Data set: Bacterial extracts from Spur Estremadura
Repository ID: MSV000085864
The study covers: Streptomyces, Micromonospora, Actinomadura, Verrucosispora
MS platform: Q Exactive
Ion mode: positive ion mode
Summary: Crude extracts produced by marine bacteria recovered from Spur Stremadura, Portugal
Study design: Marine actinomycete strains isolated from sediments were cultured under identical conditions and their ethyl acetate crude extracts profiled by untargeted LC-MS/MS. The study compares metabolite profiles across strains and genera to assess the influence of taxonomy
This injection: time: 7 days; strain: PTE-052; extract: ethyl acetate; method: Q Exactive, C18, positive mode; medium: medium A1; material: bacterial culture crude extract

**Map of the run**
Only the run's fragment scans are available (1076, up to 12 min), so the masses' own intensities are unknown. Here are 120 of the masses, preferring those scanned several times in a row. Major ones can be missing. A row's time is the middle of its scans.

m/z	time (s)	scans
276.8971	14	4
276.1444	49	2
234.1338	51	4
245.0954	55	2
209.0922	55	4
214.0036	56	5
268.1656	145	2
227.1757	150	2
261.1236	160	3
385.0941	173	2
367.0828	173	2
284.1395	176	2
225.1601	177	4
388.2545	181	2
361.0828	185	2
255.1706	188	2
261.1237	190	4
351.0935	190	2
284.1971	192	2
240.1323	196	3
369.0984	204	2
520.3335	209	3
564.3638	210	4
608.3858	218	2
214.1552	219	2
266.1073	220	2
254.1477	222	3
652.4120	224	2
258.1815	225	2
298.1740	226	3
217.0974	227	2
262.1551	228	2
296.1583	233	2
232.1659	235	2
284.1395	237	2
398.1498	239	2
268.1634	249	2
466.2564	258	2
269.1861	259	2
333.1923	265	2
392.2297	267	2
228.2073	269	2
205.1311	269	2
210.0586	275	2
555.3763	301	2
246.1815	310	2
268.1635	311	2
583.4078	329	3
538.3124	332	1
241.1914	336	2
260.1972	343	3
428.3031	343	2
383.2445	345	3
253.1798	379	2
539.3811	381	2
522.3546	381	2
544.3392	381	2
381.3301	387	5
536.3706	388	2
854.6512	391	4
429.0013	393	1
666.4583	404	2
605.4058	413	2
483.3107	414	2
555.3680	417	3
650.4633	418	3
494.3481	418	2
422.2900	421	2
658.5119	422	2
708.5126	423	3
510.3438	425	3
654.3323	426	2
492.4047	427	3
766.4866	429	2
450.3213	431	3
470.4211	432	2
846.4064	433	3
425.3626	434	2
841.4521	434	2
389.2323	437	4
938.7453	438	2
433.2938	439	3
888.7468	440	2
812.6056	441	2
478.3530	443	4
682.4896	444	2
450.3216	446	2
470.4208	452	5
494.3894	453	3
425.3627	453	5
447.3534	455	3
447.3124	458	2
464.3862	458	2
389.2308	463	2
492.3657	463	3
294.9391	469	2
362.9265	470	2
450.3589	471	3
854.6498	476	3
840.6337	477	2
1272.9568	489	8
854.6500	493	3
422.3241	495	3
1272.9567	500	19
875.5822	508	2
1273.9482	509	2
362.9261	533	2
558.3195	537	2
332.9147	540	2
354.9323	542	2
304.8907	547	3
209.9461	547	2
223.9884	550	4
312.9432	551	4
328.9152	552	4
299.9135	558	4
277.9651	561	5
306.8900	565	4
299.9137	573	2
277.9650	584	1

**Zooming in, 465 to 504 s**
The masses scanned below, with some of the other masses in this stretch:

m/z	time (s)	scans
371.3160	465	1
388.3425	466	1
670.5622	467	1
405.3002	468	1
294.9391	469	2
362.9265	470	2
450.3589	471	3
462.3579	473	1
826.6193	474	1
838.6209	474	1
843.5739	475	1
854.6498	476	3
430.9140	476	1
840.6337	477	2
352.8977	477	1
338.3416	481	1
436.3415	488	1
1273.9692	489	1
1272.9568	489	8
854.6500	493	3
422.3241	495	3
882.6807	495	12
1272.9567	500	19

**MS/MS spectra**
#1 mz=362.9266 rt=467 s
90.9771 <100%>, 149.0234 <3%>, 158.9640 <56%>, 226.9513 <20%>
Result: Reads as salt cluster ion. Confidence 0.94.

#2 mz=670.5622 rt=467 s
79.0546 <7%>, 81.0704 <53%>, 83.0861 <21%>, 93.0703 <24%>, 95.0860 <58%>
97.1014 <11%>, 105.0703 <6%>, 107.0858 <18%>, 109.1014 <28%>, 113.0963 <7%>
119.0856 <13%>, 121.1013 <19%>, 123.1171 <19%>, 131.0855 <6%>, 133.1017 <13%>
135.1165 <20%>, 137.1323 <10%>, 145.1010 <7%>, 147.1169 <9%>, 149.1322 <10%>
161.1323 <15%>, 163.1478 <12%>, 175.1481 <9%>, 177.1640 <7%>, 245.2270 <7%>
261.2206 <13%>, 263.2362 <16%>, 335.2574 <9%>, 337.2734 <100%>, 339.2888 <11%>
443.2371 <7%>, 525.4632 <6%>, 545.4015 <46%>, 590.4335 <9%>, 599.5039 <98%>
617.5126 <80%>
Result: Ion C39H76NO7+, likely [M+NH4]+ of C39H72O7; structure open. Confidence 0.96.
Fragment ions: 79.0546 C6H7+; 81.0704 C6H9+; 83.0861 C6H11+; 93.0703 C7H9+; 95.0860 C7H11+; 97.1014 C7H13+; 105.0703 C8H9+; 107.0858 C8H11+; 109.1014 C8H13+; 113.0963 C7H13O+; 119.0856 C9H11+; 121.1013 C9H13+; 123.1171 C9H15+; 131.0855 C10H11+; 133.1017 C10H13+; 135.1165 C10H15+; 137.1323 C10H17+; 145.1010 C11H13+; 147.1169 C11H15+; 149.1322 C11H17+; 161.1323 C12H17+; 163.1478 C12H19+; 175.1481 C13H19+; 177.1640 C13H21+; 245.2270 C18H29+; 261.2206 C18H29O+; 263.2362 C18H31O+; 335.2574 C21H35O3+; 337.2734 C21H37O3+; 339.2888 C21H39O3+; 599.5039 C39H67O4+; 617.5126 C39H69O5+ (2 H2O + NH3 lost)

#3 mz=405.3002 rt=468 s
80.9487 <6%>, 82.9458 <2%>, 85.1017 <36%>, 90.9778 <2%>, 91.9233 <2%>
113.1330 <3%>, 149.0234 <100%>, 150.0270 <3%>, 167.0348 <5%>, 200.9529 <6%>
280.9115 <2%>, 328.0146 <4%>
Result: [M+H]+ of C25H40O4; a weak lead is 2-O-(6-methylheptyl) 1-O-nonyl benzene-1,2-dicarboxylate, CCCCCCCCCOC(=O)c1ccccc1C(=O)OCCCCCC(C)C or something close to it. Confidence 0.52.
Fragment ions: 85.1017 C6H13+; 149.0234 C8H5O3+; 167.0348 C8H7O4+

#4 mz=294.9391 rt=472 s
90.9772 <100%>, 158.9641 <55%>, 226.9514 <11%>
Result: Reads as salt cluster ion. Confidence 0.80.

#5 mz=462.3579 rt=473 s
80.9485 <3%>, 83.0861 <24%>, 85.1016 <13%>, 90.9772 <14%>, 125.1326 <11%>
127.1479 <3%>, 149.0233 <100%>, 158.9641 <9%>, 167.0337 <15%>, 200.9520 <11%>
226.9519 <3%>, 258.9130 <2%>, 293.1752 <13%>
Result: Ion C28H48NO4+, likely [M+NH4]+ of C28H44O4; structure open. Confidence 0.77.
Fragment ions: 83.0861 C6H11+; 85.1016 C6H13+; 125.1326 C9H17+; 149.0233 C8H5O3+; 167.0337 C8H7O4+; 293.1752 C17H25O4+

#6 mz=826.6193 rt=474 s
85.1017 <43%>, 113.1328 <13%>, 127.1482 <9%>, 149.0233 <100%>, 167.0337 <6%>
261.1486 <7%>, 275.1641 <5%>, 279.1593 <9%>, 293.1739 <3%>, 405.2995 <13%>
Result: Ion C50H84NO8+, likely [2M+NH4]+ of C25H40O4; structure open. This ion alone may not settle the call. Confidence 0.75.
Fragment ions: 85.1017 C6H13+; 113.1328 C8H17+; 127.1482 C9H19+; 149.0233 C8H5O3+; 167.0337 C8H7O4+; 261.1486 C16H21O3+; 275.1641 C17H23O3+; 279.1593 C16H23O4+; 405.2995 C25H41O4+

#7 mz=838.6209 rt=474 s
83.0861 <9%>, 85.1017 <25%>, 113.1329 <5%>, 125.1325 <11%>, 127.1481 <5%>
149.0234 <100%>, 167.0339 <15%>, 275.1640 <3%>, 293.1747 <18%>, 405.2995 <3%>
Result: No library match. No confident formula. Low-mass fragments fit 127.1481 C9H19+, 125.1325 C9H17+, 85.1017 C6H13+, 83.0861 C6H11+.

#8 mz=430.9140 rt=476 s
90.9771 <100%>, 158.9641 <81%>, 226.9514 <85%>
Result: Reads as salt cluster ion. Confidence 0.84.

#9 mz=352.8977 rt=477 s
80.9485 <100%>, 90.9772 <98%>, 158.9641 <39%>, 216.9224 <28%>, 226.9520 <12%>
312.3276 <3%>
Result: Reads as inorganic or metal-containing ion. Confidence 0.80.

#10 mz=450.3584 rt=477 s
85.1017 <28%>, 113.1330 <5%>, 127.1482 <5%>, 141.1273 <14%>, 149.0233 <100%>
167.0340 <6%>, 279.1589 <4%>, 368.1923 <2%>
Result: Ion formula probably C27H48NO4+. This scan alone may not settle the call. Confidence 0.78.
Fragment ions: 85.1017 C6H13+; 113.1330 C8H17+; 127.1482 C9H19+; 141.1273 C9H17O+; 149.0233 C8H5O3+; 167.0340 C8H7O4+

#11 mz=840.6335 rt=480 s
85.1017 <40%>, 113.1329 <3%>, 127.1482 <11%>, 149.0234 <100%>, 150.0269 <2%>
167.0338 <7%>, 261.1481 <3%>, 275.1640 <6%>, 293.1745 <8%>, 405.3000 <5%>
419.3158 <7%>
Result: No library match. No confident formula. Low-mass fragments fit 127.1482 C9H19+, 85.1017 C6H13+.

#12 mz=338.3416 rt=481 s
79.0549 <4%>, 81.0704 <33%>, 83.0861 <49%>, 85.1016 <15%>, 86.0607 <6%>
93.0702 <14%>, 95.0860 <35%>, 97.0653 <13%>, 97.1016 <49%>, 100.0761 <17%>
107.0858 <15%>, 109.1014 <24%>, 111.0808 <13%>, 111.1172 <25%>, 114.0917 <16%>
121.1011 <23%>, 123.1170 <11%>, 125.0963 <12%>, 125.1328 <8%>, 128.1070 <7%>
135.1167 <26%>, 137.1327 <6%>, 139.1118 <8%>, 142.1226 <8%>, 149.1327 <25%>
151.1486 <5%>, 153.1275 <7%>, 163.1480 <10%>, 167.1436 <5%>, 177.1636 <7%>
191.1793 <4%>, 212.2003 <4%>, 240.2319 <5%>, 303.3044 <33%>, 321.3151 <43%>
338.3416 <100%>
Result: Ion C22H44NO+, likely [M+H]+ of C22H43NO; structure open. Confidence 0.98.
Fragment ions: 79.0549 C6H7+; 81.0704 C6H9+; 83.0861 C6H11+; 85.1016 C6H13+; 86.0607 C4H8NO+; 93.0702 C7H9+; 95.0860 C7H11+; 97.0653 C6H9O+; 97.1016 C7H13+; 100.0761 C5H10NO+; 107.0858 C8H11+; 109.1014 C8H13+; 111.0808 C7H11O+; 111.1172 C8H15+; 114.0917 C6H12NO+; 121.1011 C9H13+; 123.1170 C9H15+; 125.0963 C8H13O+; 125.1328 C9H17+; 128.1070 C7H14NO+; 135.1167 C10H15+; 137.1327 C10H17+; 139.1118 C9H15O+; 142.1226 C8H16NO+; 149.1327 C11H17+; 151.1486 C11H19+; 153.1275 C10H17O+; 163.1480 C12H19+; 167.1436 C11H19O+; 177.1636 C13H21+; 212.2003 C13H26NO+; 240.2319 C15H30NO+ (C7H14 lost); 303.3044 C22H39+ (H2O + NH3 lost); 321.3151 C22H41O+ (NH3 lost); 338.3416 C22H44NO+ precursor

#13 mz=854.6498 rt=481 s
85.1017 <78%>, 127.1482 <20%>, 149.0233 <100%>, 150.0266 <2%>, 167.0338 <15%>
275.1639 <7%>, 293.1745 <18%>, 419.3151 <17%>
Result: Ion formula probably C52H88NO8+. This ion alone may not settle the call. Confidence 0.63.
Fragment ions: 85.1017 C6H13+; 127.1482 C9H19+; 149.0233 C8H5O3+; 167.0338 C8H7O4+; 275.1639 C17H23O3+; 293.1745 C17H25O4+; 419.3151 C26H43O4+

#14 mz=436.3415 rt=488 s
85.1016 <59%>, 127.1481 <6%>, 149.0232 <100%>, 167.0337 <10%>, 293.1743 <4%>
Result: [M+NH4]+ of C26H42O4; probably Diisononyl phthalate, CC(C)CCCCCCOC(=O)c1ccccc1C(=O)OCCCCCCC(C)C or a near isomer. Confidence 0.75. Class: Benzene and substituted derivatives.
Fragment ions: 85.1016 C6H13+; 127.1481 C9H19+; 149.0232 C8H5O3+; 167.0337 C8H7O4+; 293.1743 C17H25O4+

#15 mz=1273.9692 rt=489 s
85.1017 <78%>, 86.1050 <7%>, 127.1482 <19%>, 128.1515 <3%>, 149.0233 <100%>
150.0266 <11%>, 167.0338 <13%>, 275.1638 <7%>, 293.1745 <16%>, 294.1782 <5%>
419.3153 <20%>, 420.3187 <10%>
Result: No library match. No confident formula. Low-mass fragments fit 127.1482 C9H19+, 85.1017 C6H13+.

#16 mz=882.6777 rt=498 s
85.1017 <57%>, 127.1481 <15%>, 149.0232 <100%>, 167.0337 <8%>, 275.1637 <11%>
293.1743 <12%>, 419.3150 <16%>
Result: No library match. No confident formula. Low-mass fragments fit 127.1481 C9H19+, 85.1017 C6H13+.

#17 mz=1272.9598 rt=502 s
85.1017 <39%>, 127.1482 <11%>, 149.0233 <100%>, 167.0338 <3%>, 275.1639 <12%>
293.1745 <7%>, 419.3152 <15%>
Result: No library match. No confident formula. Low-mass fragments fit 127.1482 C9H19+, 85.1017 C6H13+.

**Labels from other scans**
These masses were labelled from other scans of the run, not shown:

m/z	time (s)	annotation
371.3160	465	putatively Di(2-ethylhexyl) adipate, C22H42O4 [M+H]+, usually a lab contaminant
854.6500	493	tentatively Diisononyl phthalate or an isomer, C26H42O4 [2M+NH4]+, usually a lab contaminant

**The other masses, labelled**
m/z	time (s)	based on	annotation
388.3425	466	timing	probably [M+NH4]+ of the molecule that gives 371.3160 (putatively Di(2-ethylhexyl) adipate), usually a lab contaminant
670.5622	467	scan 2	probably C39H72O7 [M+NH4]+
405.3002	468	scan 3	tentatively 2-O-(6-methylheptyl) 1-O-nonyl benzene-1,2-dicarboxylate or an isomer, C25H40O4 [M+H]+, usually a lab contaminant
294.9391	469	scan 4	probably a salt cluster ion
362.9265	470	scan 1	probably a salt cluster ion
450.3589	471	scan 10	tentatively C27H48NO4+
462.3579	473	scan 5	probably C28H44O4 [M+NH4]+
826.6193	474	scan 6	probably C25H40O4 [2M+NH4]+
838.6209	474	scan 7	unknown
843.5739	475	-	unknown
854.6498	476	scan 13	tentatively C52H88NO8+
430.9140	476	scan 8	probably a salt cluster ion
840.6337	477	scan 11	unknown
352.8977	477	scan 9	probably an inorganic or metal-containing ion
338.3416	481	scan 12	probably C22H43NO [M+H]+
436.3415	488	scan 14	likely Diisononyl phthalate or an isomer, C26H42O4 [M+NH4]+, usually a lab contaminant
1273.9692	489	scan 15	unknown
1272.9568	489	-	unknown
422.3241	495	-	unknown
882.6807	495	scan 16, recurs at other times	unknown (perhaps background, or a peak's tail)
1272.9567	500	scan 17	unknown

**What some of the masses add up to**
- At 465 s, 2 masses probably come from one molecule, putatively Di(2-ethylhexyl) adipate (C22H42O4), usually a lab contaminant: 371.3160 [M+H]+ and 388.3425 [M+NH4]+.